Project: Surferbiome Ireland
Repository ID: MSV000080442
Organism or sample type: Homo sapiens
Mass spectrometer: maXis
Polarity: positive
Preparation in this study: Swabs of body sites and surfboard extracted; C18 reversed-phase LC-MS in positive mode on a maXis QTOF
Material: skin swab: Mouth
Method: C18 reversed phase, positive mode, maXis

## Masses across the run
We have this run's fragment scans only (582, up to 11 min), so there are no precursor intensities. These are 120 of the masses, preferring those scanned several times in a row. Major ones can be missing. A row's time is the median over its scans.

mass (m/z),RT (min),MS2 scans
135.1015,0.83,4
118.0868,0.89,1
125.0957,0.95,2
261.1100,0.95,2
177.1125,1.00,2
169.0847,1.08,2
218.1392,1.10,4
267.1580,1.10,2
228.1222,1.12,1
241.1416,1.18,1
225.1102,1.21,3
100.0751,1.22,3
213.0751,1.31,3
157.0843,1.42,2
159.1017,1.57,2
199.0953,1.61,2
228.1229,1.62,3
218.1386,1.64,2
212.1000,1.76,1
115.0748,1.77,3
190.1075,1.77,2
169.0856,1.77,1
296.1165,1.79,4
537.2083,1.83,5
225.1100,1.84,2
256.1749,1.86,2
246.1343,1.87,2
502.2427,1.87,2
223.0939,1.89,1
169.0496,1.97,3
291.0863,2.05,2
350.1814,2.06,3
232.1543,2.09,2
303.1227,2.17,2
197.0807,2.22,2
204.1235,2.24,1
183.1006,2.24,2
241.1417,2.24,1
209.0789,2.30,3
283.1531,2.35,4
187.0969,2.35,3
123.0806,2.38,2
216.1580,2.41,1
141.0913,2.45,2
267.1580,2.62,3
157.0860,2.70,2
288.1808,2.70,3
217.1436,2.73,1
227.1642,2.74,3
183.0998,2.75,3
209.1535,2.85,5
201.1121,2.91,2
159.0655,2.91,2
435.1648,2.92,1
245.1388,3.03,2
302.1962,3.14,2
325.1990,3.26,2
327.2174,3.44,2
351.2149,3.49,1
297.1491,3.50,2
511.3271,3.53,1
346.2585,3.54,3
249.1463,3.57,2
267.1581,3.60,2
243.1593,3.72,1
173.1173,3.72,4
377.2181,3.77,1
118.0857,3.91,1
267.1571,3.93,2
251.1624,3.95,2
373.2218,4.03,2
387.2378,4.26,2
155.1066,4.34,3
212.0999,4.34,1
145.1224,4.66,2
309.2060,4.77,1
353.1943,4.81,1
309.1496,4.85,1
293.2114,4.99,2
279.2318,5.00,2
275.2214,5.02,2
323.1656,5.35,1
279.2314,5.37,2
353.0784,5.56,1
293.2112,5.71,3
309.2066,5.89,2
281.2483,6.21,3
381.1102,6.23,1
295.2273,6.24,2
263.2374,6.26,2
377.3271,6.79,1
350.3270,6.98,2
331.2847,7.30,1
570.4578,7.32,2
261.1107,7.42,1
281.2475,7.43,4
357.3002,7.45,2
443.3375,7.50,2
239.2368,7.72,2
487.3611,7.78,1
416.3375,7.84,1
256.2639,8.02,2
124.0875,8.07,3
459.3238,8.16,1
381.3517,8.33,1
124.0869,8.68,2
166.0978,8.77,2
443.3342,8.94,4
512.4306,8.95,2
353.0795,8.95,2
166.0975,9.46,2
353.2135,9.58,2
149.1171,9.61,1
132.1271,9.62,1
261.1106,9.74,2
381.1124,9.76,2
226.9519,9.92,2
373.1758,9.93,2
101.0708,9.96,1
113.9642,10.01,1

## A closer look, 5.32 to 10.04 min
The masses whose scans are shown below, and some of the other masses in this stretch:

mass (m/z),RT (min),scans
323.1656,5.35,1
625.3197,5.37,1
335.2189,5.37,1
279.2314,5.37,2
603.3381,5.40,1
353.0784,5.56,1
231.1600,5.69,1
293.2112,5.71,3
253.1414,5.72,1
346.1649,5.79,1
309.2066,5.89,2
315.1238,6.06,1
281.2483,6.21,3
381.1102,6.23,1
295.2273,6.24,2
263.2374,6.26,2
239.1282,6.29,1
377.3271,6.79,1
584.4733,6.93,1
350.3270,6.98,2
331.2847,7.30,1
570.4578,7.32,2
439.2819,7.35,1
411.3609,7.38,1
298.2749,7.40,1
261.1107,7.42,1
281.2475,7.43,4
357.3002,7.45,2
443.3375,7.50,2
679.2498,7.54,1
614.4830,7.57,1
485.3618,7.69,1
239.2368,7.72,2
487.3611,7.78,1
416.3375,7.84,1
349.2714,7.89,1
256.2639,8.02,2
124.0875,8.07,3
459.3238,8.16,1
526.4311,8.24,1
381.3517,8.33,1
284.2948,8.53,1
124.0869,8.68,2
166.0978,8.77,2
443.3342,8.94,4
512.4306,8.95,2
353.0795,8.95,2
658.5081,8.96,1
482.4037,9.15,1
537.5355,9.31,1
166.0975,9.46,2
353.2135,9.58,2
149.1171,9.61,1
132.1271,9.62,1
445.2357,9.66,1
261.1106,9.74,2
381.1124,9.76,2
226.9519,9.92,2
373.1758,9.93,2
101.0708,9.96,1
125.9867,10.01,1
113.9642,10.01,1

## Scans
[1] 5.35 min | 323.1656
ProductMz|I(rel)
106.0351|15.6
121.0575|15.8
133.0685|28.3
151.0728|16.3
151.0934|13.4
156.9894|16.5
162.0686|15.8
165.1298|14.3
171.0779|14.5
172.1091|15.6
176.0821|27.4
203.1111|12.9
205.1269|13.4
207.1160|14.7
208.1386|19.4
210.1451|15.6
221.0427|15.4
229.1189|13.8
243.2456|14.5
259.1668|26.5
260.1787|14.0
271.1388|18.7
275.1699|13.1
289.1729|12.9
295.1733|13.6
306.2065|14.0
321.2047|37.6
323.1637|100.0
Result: Tentative composition C21H23O3+. This scan alone may not settle the call. Much of the strong signal is not assigned to this ion.

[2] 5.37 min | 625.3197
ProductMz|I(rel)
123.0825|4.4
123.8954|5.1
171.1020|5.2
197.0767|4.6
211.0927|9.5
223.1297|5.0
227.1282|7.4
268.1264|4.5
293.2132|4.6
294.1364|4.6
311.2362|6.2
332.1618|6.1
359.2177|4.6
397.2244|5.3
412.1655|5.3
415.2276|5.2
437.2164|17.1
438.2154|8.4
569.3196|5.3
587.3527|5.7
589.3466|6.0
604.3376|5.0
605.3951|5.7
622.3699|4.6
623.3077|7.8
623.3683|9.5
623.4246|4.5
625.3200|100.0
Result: Composition C30H50NaO12+; not identified further. Another ion of the same compound would help confirm this.

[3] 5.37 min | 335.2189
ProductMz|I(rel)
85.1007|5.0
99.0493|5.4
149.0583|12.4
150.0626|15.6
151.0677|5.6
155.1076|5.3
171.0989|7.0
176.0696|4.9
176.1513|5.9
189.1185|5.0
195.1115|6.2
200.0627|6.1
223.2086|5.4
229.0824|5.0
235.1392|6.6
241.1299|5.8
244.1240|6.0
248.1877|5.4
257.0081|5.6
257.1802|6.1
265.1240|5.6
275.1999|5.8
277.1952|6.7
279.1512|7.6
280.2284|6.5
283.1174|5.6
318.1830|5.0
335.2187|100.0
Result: Tentative composition C18H32NaO4+. Another ion of the same compound would help confirm this.

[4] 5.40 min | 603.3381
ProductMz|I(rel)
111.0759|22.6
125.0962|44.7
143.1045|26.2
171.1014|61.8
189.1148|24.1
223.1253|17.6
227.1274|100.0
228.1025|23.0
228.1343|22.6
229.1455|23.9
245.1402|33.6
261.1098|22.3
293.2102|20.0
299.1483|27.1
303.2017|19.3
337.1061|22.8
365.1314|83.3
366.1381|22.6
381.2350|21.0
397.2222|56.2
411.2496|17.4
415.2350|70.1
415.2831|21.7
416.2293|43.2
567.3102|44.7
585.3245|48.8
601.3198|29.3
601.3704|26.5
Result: Composition C30H51O12+; not identified further. This scan alone may not settle the call.

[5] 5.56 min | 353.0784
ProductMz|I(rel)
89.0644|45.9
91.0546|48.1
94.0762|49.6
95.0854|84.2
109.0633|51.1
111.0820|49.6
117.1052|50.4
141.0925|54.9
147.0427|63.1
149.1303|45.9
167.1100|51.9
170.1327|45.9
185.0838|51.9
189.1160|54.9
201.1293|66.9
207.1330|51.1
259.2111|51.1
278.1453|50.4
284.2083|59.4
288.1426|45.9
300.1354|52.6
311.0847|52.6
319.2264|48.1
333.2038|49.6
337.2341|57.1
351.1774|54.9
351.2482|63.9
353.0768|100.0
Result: [M+Na]+ of C16H15ClN4O2; a weak lead is 8-(3-chlorostyryl)caffeine, Cn1c(=O)c2c(nc(C=Cc3cccc(Cl)c3)n2C)n(C)c1=O or something close to it. Much of the strong signal is not assigned to this ion.

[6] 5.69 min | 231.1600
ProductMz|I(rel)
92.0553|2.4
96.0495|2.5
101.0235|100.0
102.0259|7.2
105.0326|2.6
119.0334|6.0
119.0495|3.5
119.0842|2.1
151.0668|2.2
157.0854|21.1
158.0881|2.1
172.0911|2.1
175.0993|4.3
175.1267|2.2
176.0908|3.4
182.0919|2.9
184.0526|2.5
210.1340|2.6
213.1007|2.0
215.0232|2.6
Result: [M+H]+ of C12H22O4; a weak lead is Dibutyl succinate, CCCCOC(=O)CCC(=O)OCCCC or something close to it. Confidence 0.52. Likely class: Fatty Acyls. This scan alone may not settle the call.
Fragment ions: 101.0235 C4H5O3+; 119.0334 C4H7O4+; 157.0854 C8H13O3+ loss of C4H10O
Candidates for C12H22O4 [M+H]+, with the chance of each: 0.31 Dibutyl succinate, CCCCOC(=O)CCC(=O)OCCCC; 0.03 4-octoxy-4-oxobutanoic acid, CCCCCCCCOC(=O)CCC(=O)O; 0.66 other

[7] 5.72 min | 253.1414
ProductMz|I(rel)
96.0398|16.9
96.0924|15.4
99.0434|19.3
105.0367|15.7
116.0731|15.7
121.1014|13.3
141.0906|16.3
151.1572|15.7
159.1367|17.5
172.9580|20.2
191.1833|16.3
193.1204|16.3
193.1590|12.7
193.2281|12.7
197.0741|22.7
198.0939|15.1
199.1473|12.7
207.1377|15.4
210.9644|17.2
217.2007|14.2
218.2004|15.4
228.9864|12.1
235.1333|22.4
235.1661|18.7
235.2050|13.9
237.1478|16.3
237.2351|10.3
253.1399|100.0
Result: Comes out with scan 6, and the two masses fit one molecule, C12H22O4, as [M+H]+ there and [M+Na]+ here. So this ion is probably C12H22NaO4+.

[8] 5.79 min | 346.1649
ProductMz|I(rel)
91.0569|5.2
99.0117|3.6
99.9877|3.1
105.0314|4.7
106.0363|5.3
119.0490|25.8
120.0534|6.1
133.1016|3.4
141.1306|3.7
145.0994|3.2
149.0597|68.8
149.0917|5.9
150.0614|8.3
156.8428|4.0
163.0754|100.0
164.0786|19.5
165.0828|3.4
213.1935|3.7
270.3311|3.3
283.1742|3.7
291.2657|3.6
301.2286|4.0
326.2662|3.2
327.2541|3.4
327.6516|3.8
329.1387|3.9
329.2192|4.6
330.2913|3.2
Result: Composition C19H24NO5+; not identified further. This scan alone may not settle the call. Confidence 0.95.
Fragment ions: 119.0490 C8H7O+; 149.0597 C9H9O2+; 163.0754 C10H11O2+

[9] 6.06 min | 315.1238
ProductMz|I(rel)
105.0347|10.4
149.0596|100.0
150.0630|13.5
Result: [M+H]+ of C18H18O5; a weak lead is Diethylene glycol dibenzoate, O=C(OCCOCCOC(=O)c1ccccc1)c1ccccc1 or something close to it. This scan alone may not settle the call. Confidence 0.52.
Fragment ions: 149.0596 C9H9O2+
Candidates for C18H18O5 [M+H]+, with the chance of each: 0.31 Diethylene glycol dibenzoate, O=C(OCCOCCOC(=O)c1ccccc1)c1ccccc1; 0.69 other

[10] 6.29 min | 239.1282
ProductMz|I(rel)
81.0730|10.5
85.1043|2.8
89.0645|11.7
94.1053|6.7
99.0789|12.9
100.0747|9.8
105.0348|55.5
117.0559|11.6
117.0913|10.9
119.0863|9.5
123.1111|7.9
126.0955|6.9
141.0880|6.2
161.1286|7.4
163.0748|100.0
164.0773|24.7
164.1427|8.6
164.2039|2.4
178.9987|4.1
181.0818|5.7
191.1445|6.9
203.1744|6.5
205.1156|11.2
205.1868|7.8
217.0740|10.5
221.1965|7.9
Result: Ion C13H19O4+, likely [M+H]+ of C13H18O4; structure open.

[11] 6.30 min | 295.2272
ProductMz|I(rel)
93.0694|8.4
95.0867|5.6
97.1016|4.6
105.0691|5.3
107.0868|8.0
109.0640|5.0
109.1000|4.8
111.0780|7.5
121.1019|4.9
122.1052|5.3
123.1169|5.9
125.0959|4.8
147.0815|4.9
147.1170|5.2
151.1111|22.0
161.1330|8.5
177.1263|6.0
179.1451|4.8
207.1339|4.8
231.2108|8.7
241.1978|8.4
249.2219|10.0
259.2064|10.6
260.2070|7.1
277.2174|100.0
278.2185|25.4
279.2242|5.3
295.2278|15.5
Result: Likely the lipid FA 18:3;O (C18H30O3, [M+H]+). Confidence 0.71.
Fragment ions: 93.0694 C7H9+; 97.1016 C7H13+; 105.0691 C8H9+; 109.0640 C7H9O+; 121.1019 C9H13+; 123.1169 C9H15+; 125.0959 C8H13O+; 147.1170 C11H15+; 151.1111 C10H15O+; 161.1330 C12H17+; 177.1263 C12H17O+; 231.2108 C17H27+ loss of CH2O2 + H2O; 249.2219 C17H29O+ loss of CH2O2; 259.2064 C18H27O+ loss of 2 H2O; 277.2174 C18H29O2+ loss of H2O; 295.2278 C18H31O3+ (precursor)

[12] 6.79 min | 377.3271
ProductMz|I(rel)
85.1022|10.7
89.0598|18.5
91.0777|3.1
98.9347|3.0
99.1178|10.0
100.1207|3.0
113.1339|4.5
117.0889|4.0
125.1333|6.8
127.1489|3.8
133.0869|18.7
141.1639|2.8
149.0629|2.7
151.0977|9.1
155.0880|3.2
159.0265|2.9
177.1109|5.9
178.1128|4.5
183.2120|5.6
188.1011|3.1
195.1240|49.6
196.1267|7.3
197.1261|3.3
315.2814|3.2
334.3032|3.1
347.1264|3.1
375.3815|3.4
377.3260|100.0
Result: Composition C21H45O5+; not identified further. This scan alone may not settle the call.

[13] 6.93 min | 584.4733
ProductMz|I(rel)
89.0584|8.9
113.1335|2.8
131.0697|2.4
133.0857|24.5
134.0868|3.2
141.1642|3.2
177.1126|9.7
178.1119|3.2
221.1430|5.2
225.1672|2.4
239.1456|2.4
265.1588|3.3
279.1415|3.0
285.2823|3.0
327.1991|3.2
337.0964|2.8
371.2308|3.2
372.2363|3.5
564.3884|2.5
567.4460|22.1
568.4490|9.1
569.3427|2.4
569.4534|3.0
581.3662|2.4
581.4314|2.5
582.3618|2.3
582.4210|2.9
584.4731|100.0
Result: [M+NH4]+ of C30H62O9; a weak lead is CCCCCCCCCCCCCCOCCOCCOCCOCCOCCOCCOCCOCCO or something close to it.

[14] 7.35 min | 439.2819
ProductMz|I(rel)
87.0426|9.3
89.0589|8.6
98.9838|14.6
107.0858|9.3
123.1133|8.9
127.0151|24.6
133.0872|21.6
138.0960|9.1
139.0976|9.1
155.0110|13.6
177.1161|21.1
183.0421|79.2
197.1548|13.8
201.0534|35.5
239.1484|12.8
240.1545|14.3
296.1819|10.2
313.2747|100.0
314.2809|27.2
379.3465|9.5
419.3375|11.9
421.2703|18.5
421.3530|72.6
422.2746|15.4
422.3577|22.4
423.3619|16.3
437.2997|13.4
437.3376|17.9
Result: Ion C21H44O7P+, likely [M+H]+ of C21H43O7P; structure open. Confidence 0.74.
Fragment ions: 89.0589 C4H9O2+; 98.9838 H4O4P+; 107.0858 C8H11+; 127.0151 C2H8O4P+; 155.0110 C3H8O5P+; 183.0421 C5H12O5P+; 197.1548 C12H21O2+; 313.2747 C19H37O3+; 421.2703 C21H42O6P+ loss of H2O
Candidates for C21H43O7P [M+H]+, with the chance of each: 0.38 CCCCCCCCCCCCCCCC(=O)OCC(O)COP(=O)(O)OCC; 0.18 CCCCCCCCCCCCCCCC(=O)OCC(O)COP(=O)(OC)OC; 0.03 methyl 10-dimethoxyphosphoryloxy-9-hydroxyoctadecanoate, CCCCCCCCC(OP(=O)(OC)OC)C(O)CCCCCCCC(=O)OC; 0.41 other

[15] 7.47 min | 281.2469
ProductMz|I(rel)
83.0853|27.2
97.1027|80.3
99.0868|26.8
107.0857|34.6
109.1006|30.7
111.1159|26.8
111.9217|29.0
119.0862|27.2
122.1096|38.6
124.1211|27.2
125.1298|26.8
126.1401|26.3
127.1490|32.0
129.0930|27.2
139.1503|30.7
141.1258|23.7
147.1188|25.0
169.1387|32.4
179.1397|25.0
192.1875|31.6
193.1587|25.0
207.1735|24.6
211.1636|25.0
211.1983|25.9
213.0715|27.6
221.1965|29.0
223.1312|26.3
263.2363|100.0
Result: Tentative composition C18H33O2+. Much of the strong signal is not assigned to this ion.

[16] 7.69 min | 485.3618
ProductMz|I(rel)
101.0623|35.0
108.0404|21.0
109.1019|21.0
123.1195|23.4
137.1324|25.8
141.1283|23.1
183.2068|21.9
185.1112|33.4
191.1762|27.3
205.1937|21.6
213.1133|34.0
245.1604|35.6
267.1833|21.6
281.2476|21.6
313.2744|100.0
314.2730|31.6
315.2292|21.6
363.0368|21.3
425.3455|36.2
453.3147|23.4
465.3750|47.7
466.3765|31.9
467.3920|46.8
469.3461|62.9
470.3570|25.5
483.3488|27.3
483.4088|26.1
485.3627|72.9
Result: Small ions: 141.1283 C9H17O+, 137.1324 C10H17+, 109.1019 C8H13+. No confident formula. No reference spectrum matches.

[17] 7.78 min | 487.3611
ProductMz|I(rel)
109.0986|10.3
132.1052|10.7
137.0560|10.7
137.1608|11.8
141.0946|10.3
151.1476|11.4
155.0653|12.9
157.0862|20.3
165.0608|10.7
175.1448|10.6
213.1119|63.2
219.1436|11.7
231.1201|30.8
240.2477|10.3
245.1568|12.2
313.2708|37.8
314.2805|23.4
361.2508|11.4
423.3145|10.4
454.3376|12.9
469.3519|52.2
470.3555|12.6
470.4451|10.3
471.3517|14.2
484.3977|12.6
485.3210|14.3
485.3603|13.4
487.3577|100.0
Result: Small ions: 157.0862 C8H13O3+, 151.1476 C11H19+. No confident formula. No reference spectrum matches.

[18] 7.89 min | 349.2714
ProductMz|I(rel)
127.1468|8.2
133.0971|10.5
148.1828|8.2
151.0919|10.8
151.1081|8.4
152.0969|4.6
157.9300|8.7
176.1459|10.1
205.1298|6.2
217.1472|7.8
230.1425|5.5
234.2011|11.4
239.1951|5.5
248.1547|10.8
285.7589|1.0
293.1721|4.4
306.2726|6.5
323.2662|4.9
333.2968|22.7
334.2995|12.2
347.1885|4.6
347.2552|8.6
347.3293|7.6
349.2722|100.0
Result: Tentative composition C20H38NaO3+. Another ion of the same compound would help confirm this.

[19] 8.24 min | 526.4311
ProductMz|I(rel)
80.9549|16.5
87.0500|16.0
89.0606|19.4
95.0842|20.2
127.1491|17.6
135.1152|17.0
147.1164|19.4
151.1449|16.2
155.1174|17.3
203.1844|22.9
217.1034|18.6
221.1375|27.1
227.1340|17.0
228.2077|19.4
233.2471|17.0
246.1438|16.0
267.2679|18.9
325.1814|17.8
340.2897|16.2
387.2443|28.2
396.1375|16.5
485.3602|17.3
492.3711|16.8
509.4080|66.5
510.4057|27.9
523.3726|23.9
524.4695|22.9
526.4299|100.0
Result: Small ions: 147.1164 C11H15+, 127.1491 C9H19+, 89.0606 C4H9O2+. No confident formula. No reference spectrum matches.

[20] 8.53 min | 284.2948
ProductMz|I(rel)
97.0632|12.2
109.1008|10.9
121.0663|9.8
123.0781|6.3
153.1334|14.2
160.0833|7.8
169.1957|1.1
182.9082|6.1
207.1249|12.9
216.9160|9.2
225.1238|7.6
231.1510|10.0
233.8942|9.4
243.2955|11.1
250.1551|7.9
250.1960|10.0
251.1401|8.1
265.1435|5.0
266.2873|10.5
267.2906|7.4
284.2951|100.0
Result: Tentative composition C18H38NO+.

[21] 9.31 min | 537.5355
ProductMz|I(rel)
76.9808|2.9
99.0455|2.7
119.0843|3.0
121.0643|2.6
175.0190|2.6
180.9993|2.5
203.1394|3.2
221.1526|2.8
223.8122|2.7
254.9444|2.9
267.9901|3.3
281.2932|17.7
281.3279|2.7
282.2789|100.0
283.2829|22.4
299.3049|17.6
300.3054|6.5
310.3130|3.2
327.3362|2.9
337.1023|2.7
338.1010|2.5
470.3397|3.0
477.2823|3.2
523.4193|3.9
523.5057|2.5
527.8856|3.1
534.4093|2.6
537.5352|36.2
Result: Tentative composition C34H69N2O2+. The call may need more than this one scan. Confidence 0.72.
Fragment ions: 282.2789 C18H36NO+; 299.3049 C18H39N2O+; 537.5352 C34H69N2O2+ (precursor)
Candidates for C34H68N2O2 [M+H]+, with the chance of each: 0.42 N-[2-(hexadecanoylamino)ethyl]hexadecanamide, CCCCCCCCCCCCCCCC(=O)NCCNC(=O)CCCCCCCCCCCCCCC; 0.58 other

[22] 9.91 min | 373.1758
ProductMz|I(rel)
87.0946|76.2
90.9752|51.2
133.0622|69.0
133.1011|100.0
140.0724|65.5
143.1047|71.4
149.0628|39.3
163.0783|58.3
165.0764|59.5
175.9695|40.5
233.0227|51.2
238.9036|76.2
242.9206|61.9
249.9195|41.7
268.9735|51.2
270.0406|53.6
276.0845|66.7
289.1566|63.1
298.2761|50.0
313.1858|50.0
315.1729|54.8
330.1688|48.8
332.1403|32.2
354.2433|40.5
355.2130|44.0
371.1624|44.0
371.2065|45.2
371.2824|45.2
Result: Mass differences fit HNCO to 330.1688. Small ions: 133.1011 C10H13+. No confident formula. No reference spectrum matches.

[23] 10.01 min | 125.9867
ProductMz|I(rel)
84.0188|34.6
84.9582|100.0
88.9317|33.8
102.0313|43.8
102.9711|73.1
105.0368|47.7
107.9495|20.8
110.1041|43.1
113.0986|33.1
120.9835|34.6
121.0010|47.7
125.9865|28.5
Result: Reads as inorganic or metal-containing ion. This scan alone may not settle the call. Confidence 0.66.

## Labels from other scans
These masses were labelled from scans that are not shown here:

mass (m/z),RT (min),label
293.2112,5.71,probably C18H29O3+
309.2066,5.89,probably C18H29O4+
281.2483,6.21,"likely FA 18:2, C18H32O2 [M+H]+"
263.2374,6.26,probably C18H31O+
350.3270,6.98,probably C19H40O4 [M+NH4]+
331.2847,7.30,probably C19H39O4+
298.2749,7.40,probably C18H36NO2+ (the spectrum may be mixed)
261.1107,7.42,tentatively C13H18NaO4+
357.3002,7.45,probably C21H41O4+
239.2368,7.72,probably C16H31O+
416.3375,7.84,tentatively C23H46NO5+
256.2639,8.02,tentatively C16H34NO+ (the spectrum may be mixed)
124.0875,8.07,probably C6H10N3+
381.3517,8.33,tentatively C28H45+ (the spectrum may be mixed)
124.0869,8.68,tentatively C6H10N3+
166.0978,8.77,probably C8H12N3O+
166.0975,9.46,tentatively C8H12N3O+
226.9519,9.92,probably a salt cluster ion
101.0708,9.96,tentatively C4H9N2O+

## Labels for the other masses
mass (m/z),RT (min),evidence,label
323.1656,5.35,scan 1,tentatively C21H23O3+ (the spectrum may be mixed)
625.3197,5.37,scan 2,probably C30H50NaO12+
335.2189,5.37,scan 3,tentatively C18H32NaO4+
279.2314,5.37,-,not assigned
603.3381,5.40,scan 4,probably C30H51O12+
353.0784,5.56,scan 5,"tentatively 8-(3-chlorostyryl)caffeine or an isomer, C16H15ClN4O2 [M+Na]+ (the spectrum may be mixed)"
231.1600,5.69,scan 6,"tentatively Dibutyl succinate or an isomer, C12H22O4 [M+H]+, usually a lab contaminant"
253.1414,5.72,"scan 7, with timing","probably [M+Na]+ of the molecule that gives 231.1600 (tentatively Dibutyl succinate or an isomer), usually a lab contaminant"
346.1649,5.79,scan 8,probably C19H24NO5+
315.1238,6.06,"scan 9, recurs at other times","tentatively Diethylene glycol dibenzoate or an isomer, C18H18O5 [M+H]+, usually a lab contaminant (perhaps background, or a peak's tail)"
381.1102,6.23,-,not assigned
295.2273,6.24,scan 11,"likely FA 18:3;O, C18H30O3 [M+H]+"
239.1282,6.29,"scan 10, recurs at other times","probably C13H18O4 [M+H]+ (perhaps background, or a peak's tail)"
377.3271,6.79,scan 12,probably C21H45O5+
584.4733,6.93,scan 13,"tentatively CCCCCCCCCCCCCCOCCOCCOCCOCCOCCOCCOCCOCCO or an isomer, C30H62O9 [M+NH4]+, usually a lab contaminant"
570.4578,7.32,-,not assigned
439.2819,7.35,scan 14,probably C21H43O7P [M+H]+
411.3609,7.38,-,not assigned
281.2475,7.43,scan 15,tentatively C18H33O2+ (the spectrum may be mixed)
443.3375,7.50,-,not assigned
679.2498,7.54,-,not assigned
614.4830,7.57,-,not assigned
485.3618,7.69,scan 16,not assigned
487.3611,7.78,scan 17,not assigned
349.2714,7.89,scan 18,tentatively C20H38NaO3+
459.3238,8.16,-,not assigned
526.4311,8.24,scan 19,not assigned
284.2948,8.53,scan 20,tentatively C18H38NO+
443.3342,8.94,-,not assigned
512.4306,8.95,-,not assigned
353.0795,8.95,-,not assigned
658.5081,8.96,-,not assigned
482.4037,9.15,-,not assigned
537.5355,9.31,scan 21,tentatively C34H69N2O2+
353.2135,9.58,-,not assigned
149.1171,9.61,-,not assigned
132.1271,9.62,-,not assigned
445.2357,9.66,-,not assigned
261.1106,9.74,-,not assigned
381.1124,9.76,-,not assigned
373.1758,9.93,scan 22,not assigned
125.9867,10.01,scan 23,probably an inorganic or metal-containing ion
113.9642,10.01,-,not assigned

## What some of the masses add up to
- At 5.69 min, 2 masses probably come from one molecule, tentatively Dibutyl succinate or an isomer (C12H22O4), usually a lab contaminant: 231.1600 [M+H]+ and 253.1414 [M+Na]+.